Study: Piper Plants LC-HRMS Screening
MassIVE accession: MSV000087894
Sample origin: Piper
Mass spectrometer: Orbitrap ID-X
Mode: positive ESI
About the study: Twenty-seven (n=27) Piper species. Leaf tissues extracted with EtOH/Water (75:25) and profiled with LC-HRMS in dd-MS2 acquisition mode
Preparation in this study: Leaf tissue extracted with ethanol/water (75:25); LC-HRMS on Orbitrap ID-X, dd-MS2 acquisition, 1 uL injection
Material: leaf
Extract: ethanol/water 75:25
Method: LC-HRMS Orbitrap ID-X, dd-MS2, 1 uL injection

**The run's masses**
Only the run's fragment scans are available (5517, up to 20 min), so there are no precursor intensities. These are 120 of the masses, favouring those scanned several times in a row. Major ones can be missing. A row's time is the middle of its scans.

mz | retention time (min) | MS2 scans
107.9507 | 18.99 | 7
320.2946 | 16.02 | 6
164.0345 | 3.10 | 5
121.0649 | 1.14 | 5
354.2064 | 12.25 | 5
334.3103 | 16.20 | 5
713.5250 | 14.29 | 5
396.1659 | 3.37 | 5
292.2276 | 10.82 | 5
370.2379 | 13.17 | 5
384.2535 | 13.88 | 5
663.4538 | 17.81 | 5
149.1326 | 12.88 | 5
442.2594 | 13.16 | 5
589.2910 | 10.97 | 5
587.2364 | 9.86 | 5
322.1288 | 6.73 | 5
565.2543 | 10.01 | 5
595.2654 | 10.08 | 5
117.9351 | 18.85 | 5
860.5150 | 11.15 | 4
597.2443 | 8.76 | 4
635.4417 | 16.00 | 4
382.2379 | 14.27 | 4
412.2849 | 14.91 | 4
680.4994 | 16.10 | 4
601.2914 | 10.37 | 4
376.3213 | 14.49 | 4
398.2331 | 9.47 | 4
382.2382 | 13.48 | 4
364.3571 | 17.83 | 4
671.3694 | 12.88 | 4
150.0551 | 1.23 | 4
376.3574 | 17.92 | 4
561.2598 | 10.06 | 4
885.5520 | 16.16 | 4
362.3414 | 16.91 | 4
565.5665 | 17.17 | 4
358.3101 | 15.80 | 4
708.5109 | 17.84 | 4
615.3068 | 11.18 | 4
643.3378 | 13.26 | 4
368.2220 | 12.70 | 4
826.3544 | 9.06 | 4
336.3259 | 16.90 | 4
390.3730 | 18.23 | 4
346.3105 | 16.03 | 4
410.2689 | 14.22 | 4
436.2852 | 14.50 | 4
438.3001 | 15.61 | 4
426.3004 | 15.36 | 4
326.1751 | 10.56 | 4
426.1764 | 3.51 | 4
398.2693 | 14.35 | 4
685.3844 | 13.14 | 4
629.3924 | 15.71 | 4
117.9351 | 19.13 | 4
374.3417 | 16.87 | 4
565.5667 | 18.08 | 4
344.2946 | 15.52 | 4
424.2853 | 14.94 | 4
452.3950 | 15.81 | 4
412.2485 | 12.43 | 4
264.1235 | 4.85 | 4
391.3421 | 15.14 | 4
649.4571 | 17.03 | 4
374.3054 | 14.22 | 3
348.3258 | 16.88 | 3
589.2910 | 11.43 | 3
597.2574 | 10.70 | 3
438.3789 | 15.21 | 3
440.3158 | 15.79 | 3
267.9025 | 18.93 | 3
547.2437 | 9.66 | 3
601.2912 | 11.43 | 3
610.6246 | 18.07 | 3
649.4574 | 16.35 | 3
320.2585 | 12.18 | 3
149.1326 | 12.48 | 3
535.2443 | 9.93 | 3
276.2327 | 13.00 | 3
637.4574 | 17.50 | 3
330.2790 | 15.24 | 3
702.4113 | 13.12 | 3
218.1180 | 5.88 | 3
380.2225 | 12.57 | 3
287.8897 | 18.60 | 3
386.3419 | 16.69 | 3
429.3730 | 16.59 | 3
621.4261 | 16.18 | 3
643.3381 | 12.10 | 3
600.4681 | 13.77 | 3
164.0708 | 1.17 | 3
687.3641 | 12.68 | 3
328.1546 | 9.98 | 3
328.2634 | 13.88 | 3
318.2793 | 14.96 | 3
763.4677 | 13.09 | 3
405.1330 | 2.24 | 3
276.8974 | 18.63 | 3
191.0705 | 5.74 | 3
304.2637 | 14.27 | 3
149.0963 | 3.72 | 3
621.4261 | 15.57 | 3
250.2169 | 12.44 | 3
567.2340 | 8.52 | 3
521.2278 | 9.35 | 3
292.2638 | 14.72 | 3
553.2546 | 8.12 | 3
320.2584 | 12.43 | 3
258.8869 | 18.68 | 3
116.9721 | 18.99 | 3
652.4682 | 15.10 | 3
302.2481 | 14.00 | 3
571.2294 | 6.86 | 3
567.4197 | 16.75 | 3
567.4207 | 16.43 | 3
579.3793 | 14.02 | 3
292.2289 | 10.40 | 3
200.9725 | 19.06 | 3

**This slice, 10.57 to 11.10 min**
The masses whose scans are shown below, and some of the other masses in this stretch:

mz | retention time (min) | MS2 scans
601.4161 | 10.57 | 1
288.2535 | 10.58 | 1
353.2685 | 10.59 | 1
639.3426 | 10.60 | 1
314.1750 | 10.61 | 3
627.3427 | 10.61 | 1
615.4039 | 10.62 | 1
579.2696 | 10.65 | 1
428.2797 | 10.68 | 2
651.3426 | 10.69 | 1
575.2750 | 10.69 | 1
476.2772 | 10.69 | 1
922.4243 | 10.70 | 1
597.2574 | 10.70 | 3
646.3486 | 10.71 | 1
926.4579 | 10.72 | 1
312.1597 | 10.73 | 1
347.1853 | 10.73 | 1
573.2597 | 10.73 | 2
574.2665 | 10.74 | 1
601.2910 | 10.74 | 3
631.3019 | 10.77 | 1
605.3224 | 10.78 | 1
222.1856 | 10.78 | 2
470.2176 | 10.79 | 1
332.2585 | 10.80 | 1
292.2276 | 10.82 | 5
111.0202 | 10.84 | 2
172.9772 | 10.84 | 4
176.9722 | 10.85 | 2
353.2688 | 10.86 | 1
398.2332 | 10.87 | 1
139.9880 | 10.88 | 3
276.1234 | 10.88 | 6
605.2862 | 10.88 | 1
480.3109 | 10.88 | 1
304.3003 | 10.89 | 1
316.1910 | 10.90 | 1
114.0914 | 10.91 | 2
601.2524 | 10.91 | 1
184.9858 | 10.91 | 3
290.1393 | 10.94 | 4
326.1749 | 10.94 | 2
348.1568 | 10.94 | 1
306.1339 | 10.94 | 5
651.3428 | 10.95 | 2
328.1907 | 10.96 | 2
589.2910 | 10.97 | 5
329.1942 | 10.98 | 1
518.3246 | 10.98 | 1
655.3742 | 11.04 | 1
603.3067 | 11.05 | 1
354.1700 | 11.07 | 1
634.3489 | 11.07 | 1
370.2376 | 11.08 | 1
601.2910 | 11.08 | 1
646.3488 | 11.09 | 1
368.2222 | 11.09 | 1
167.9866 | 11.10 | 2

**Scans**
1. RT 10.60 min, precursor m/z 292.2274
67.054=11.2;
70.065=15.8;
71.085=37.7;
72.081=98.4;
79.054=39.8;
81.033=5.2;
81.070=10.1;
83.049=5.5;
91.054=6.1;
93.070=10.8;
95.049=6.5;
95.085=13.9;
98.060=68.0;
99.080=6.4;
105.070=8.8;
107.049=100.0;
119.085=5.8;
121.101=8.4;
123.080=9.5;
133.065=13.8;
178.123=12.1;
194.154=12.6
C18H30NO2+; most likely C18H29NO2 as [M+H]+. No structure assigned. Confidence 0.93.
Peak formulas, by exact mass: 194.154 = C12H20NO+; 178.123 = C11H16NO+; 133.065 = C9H9O+; 123.080 = C8H11O+; 121.101 = C9H13+; 119.085 = C9H11+; 107.049 = C7H7O+; 105.070 = C8H9+; 99.080 = C6H11O+; 98.060 = C5H8NO+; 95.085 = C7H11+; 95.049 = C6H7O+; 93.070 = C7H9+; 91.054 = C7H7+; 83.049 = C5H7O+; 81.070 = C6H9+; 81.033 = C5H5O+; 79.054 = C6H7+; 72.081 = C4H10N+; 71.085 = C5H11+; 70.065 = C4H8N+; 67.054 = C5H7+

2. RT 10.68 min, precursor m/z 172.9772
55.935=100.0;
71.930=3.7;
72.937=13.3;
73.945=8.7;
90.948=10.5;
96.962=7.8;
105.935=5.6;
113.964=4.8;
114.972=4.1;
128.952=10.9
Likely inorganic or metal-containing ion. Confidence 0.80.

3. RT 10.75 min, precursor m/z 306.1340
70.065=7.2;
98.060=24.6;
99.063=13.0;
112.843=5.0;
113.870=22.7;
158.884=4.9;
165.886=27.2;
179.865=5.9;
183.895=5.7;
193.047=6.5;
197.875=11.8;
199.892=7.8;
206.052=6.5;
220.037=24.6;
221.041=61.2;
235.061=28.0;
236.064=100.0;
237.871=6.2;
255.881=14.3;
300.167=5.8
The ion is C16H20NO5+. Some main peaks are unassigned, so the spectrum may be mixed.

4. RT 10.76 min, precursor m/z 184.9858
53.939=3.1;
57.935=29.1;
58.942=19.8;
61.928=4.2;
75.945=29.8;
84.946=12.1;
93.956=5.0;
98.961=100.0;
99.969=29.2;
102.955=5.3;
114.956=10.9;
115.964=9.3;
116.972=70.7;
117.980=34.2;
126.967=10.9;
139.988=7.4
Likely inorganic or metal-containing ion. Confidence 0.80.

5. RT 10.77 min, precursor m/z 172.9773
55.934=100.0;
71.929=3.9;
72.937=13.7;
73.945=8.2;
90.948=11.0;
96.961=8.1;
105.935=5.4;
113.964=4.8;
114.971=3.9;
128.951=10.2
Likely inorganic or metal-containing ion. Confidence 0.80.

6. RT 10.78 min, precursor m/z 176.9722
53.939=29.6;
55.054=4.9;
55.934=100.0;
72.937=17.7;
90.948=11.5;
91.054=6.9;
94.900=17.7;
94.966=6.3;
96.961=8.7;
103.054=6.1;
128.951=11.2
Likely inorganic or metal-containing ion. Confidence 0.80.

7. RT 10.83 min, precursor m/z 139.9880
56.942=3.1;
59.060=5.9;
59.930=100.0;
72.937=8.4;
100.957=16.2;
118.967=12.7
Likely inorganic or metal-containing ion. Confidence 0.80.

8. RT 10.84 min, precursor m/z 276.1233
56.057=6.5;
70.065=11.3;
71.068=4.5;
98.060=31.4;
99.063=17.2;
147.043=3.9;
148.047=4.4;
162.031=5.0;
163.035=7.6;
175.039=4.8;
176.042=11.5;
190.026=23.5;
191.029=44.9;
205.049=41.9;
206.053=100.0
The ion is C15H18NO4+. Some main peaks are unassigned, so the spectrum may be mixed.

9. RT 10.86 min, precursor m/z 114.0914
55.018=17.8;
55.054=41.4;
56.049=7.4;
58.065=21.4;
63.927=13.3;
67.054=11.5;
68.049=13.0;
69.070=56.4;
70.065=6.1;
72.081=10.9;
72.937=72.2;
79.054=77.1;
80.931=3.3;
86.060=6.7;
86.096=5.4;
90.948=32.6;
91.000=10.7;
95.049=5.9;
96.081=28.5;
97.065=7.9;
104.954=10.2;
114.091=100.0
C6H12NO+; most likely C6H11NO as [M+H]+. No structure assigned. Confidence 0.79.
Peak formulas, by exact mass: 114.091 = C6H12NO+ precursor; 97.065 = C6H9O+; 96.081 = C6H10N+; 86.096 = C5H12N+; 86.060 = C4H8NO+; 79.054 = C6H7+; 72.081 = C4H10N+; 70.065 = C4H8N+; 69.070 = C5H9+; 68.049 = C4H6N+; 67.054 = C5H7+; 58.065 = C3H8N+; 56.049 = C3H6N+; 55.054 = C4H7+; 55.018 = C3H3O+
Ranked candidates: 0.12 Caprolactam, OC1=NCCCCC1 as [M+H]+; 0.04 Aminocaproic acid, NCCCCCC(=O)O as [M+H-H2O]+; 0.04 Leucine, CC(C)CC(N)C(=O)O as [M+H-H2O]+; 0.03 3-iminohexan-2-one, CCCC(=N)C(C)=O as [M+H]+; 0.77 none of these

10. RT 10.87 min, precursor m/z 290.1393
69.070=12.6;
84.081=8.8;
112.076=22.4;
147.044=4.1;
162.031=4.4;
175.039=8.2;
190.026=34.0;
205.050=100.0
Tentatively COc1cc2c(cc1C=CC(=O)N1CCCCC1)OCO2 or a related isomer (C16H19NO4, [M+H]+). Confidence 0.52.
Peak formulas, by exact mass: 205.050 = C11H9O4+; 190.026 = C10H6O4+•; 175.039 = C10H7O3+; 147.044 = C9H7O2+; 112.076 = C6H10NO+; 84.081 = C5H10N+; 69.070 = C5H9+
Ranked candidates for C16H19NO4 [M+H]+: 0.40 COc1cc2c(cc1C=CC(=O)N1CCCCC1)OCO2; 0.04 COc1cc(C=CC(=O)N2CCCCC2)cc2c1OCO2; 0.56 none of these

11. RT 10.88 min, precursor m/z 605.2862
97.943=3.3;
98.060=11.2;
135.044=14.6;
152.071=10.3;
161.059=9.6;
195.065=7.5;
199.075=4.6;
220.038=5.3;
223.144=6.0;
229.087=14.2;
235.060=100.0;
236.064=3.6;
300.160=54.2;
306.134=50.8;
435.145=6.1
Fragments with one fitting formula: 152.071 C8H10NO2+, 98.060 C5H8NO+. Candidate ion formulas, none certain: C34H41N2O8+ 0.21. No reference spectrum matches.

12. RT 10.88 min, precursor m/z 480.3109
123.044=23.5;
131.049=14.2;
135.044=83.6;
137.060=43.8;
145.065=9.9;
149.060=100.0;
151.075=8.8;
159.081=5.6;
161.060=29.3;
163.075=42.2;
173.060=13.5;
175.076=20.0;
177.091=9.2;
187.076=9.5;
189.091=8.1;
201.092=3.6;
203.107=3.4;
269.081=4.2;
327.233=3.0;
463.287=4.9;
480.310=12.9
Tentative composition C30H42NO4+. Confidence 0.55.
Peak formulas, by exact mass: 480.310 = C30H42NO4+ precursor; 269.081 = C16H13O4+; 189.091 = C12H13O2+; 187.076 = C12H11O2+; 177.091 = C11H13O2+; 175.076 = C11H11O2+; 173.060 = C11H9O2+; 163.075 = C10H11O2+; 161.060 = C10H9O2+; 159.081 = C11H11O+; 151.075 = C9H11O2+; 149.060 = C9H9O2+; 145.065 = C10H9O+; 137.060 = C8H9O2+; 135.044 = C8H7O2+; 131.049 = C9H7O+; 123.044 = C7H7O2+

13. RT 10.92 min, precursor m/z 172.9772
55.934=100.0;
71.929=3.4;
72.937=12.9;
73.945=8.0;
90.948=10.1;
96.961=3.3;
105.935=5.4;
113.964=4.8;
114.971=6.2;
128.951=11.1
Likely inorganic or metal-containing ion. Confidence 0.80.

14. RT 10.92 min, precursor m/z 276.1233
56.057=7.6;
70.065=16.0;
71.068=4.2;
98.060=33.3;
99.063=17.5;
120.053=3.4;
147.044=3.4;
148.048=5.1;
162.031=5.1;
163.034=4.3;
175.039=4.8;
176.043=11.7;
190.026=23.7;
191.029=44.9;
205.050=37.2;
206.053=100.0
The ion is C15H18NO4+. Some main peaks are unassigned, so the spectrum may be mixed.

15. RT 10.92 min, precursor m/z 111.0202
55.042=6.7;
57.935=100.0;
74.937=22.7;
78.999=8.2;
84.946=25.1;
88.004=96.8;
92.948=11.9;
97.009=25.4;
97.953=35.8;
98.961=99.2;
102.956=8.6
Likely inorganic or metal-containing ion. Confidence 0.80.

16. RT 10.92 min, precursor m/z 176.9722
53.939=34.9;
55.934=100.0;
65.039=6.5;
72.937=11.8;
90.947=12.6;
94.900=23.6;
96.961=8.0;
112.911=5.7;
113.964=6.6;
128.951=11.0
Likely inorganic or metal-containing ion. Confidence 0.80.

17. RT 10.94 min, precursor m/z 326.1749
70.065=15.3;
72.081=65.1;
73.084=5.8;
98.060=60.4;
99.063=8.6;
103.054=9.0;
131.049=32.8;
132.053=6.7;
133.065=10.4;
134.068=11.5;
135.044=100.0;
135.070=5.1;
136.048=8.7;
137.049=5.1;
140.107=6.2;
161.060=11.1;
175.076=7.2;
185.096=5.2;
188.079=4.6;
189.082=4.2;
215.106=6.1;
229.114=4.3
C20H24NO3+; most likely C20H23NO3 as [M+H]+. No structure assigned. Confidence 0.80. Class: Benzodioxoles.
Peak formulas, by exact mass: 215.106 = C14H15O2+; 185.096 = C13H13O+; 175.076 = C11H11O2+; 161.060 = C10H9O2+; 140.107 = C8H14NO+; 135.044 = C8H7O2+; 133.065 = C9H9O+; 131.049 = C9H7O+; 103.054 = C8H7+; 98.060 = C5H8NO+; 72.081 = C4H10N+; 70.065 = C4H8N+
Ranked candidates for C20H23NO3 [M+H]+: 0.38 O=C(C=CC=CCCC=Cc1ccc2c(c1)OCO2)N1CCCC1; 0.62 none of these

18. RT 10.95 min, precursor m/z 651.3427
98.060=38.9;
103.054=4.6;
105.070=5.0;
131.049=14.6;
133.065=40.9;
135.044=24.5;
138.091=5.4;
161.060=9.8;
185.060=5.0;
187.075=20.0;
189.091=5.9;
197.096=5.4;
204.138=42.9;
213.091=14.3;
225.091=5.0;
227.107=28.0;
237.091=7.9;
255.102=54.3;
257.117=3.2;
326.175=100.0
Appears at about the same time as scan 17, and the two masses fit one molecule, C20H23NO3, as [M+H]+ there and [2M+H]+ here. So this ion is probably C40H47N2O6+.
Peak formulas, by exact mass: 326.175 = C20H24NO3+; 255.102 = C16H15O3+; 237.091 = C16H13O2+; 227.107 = C15H15O2+; 225.091 = C15H13O2+; 213.091 = C14H13O2+; 204.138 = C13H18NO+; 197.096 = C14H13O+; 189.091 = C12H13O2+; 187.075 = C12H11O2+; 185.060 = C12H9O2+; 161.060 = C10H9O2+; 138.091 = C8H12NO+; 135.044 = C8H7O2+; 133.065 = C9H9O+; 131.049 = C9H7O+; 105.070 = C8H9+; 103.054 = C8H7+; 98.060 = C5H8NO+

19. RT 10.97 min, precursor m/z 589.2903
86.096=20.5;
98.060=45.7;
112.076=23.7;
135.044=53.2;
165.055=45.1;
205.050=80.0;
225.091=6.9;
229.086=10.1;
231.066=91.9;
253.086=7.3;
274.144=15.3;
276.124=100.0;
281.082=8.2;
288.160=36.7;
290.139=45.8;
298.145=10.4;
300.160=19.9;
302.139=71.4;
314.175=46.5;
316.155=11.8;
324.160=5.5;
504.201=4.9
C34H41N2O7+; most likely C34H40N2O7 as [M+H]+. No structure assigned. Confidence 0.96. Class: Benzodioxoles.
Peak formulas, by exact mass: 504.201 = C29H30NO7+; 324.160 = C20H22NO3+; 316.155 = C18H22NO4+; 314.175 = C19H24NO3+; 302.139 = C17H20NO4+; 300.160 = C18H22NO3+; 290.139 = C16H20NO4+; 288.160 = C17H22NO3+; 281.082 = C17H13O4+; 276.124 = C15H18NO4+; 274.144 = C16H20NO3+; 253.086 = C16H13O3+; 231.066 = C13H11O4+; 229.086 = C14H13O3+; 225.091 = C15H13O2+; 205.050 = C11H9O4+; 165.055 = C9H9O3+; 135.044 = C8H7O2+; 112.076 = C6H10NO+; 98.060 = C5H8NO+; 86.096 = C5H12N+

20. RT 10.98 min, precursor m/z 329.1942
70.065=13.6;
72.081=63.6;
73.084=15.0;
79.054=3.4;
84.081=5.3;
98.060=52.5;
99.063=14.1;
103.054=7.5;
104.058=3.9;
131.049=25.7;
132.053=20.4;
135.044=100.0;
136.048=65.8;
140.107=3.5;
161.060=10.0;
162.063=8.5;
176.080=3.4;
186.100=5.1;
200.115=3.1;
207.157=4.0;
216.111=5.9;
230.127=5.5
The ion is C20H26NO3+. What was isolated is the M+1 isotope of that ion. Confidence 0.96.

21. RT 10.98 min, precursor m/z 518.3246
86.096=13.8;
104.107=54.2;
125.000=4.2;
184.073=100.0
[M+H]+ of LPC 18:3, C26H48NO7P (rule-based lipid annotation). Double-bond position and branching are not determined.
Peak formulas, by exact mass: 184.073 = C5H15NO4P+; 125.000 = C2H6O4P+; 104.107 = C5H14NO+; 86.096 = C5H12N+

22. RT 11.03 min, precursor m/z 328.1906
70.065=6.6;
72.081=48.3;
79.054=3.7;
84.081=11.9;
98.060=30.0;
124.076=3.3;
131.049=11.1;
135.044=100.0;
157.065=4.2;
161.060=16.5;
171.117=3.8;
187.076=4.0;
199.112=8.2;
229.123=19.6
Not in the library, but it fragments like Pipernonaline (O=C(C=CCCCCC=Cc1ccc2c(c1)OCO2)N1CCCCC1) offset by -14.0157 = -CH2. Likely C20H25NO3, observed as [M+H]+. Reads as one CH2 fewer (demethylated form or lower homolog). The formula is firmer than the structure.
Peak formulas, by exact mass: 229.123 = C15H17O2+; 199.112 = C14H15O+; 187.076 = C12H11O2+; 171.117 = C13H15+; 161.060 = C10H9O2+; 157.065 = C11H9O+; 135.044 = C8H7O2+; 131.049 = C9H7O+; 124.076 = C7H10NO+; 98.060 = C5H8NO+; 84.081 = C5H10N+; 79.054 = C6H7+; 72.081 = C4H10N+; 70.065 = C4H8N+

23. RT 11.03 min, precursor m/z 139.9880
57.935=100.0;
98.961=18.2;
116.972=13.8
Likely inorganic or metal-containing ion. Confidence 0.80.

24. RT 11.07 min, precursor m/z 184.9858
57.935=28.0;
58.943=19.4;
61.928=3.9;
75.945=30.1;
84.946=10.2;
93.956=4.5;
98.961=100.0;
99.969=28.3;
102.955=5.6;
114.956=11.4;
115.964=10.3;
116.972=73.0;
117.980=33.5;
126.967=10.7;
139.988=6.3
Likely inorganic or metal-containing ion. Confidence 0.80.

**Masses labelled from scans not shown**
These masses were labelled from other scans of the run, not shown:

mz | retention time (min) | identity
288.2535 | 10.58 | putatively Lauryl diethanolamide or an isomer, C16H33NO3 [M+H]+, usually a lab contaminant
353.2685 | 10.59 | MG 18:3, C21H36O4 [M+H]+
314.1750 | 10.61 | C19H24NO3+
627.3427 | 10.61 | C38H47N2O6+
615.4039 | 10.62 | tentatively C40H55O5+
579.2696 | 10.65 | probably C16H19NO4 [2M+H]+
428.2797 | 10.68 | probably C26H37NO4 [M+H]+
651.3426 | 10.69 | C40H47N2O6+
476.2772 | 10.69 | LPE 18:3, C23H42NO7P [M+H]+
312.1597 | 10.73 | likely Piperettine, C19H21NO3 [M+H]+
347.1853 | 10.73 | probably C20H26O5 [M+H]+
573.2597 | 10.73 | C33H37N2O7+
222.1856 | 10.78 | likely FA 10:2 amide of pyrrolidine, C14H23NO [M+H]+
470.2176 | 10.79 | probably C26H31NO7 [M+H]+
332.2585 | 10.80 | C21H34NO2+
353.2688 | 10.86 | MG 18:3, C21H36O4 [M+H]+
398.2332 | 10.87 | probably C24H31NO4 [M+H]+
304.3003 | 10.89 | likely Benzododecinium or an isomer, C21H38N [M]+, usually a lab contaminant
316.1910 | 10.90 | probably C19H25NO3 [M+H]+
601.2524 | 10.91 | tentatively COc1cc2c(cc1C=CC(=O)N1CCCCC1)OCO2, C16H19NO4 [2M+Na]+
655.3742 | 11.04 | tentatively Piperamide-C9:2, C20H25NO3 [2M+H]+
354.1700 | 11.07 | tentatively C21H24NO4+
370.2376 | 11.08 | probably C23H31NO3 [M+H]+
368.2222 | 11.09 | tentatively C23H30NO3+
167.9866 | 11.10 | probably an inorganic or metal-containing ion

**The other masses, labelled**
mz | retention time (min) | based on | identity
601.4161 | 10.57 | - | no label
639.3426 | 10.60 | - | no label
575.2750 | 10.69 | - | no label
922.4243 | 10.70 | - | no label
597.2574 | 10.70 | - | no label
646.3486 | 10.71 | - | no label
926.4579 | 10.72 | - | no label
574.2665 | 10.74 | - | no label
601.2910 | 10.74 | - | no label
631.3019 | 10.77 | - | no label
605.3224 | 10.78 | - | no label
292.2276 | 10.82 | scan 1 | probably C18H29NO2 [M+H]+
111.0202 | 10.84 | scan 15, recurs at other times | probably an inorganic or metal-containing ion (perhaps background, or a peak's tail)
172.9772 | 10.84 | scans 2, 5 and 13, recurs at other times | probably an inorganic or metal-containing ion (perhaps background, or a peak's tail)
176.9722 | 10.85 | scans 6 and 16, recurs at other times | probably an inorganic or metal-containing ion (perhaps background, or a peak's tail)
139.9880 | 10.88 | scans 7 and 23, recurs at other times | probably an inorganic or metal-containing ion (perhaps background, or a peak's tail)
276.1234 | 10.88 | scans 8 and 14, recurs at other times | probably C15H18NO4+ (the spectrum may be mixed) (perhaps background, or a peak's tail)
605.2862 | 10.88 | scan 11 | no label
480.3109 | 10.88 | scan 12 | tentatively C30H42NO4+
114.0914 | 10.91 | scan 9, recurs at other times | probably C6H11NO [M+H]+ (perhaps background, or a peak's tail)
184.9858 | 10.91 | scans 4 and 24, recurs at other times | probably an inorganic or metal-containing ion (perhaps background, or a peak's tail)
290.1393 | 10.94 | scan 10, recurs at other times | tentatively COc1cc2c(cc1C=CC(=O)N1CCCCC1)OCO2 or an isomer, C16H19NO4 [M+H]+ (perhaps background, or a peak's tail)
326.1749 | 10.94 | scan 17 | probably C20H23NO3 [M+H]+
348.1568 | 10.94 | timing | probably [M+Na]+ of the molecule that gives 326.1749 (C20H23NO3)
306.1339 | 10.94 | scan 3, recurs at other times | probably C16H20NO5+ (the spectrum may be mixed) (perhaps background, or a peak's tail)
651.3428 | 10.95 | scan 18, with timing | probably [2M+H]+ of the molecule that gives 326.1749 (C20H23NO3)
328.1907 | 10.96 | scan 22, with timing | probably [M+H]+ of the molecule that gives 655.3742 (tentatively Piperamide-C9:2)
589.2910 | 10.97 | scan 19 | probably C34H40N2O7 [M+H]+
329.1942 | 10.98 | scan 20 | perhaps an isotope peak of C20H26NO3+
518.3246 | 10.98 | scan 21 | LPC 18:3, C26H48NO7P [M+H]+
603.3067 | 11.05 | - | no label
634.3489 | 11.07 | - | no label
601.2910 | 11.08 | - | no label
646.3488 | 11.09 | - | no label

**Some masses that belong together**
- At 10.94 min, 3 masses probably come from one molecule, C20H23NO3: 326.1749 [M+H]+, 348.1568 [M+Na]+ and 651.3428 [2M+H]+.
- At 11.04 min, 2 masses probably come from one molecule, tentatively Piperamide-C9:2 (C20H25NO3): 655.3742 [2M+H]+ and 328.1907 [M+H]+.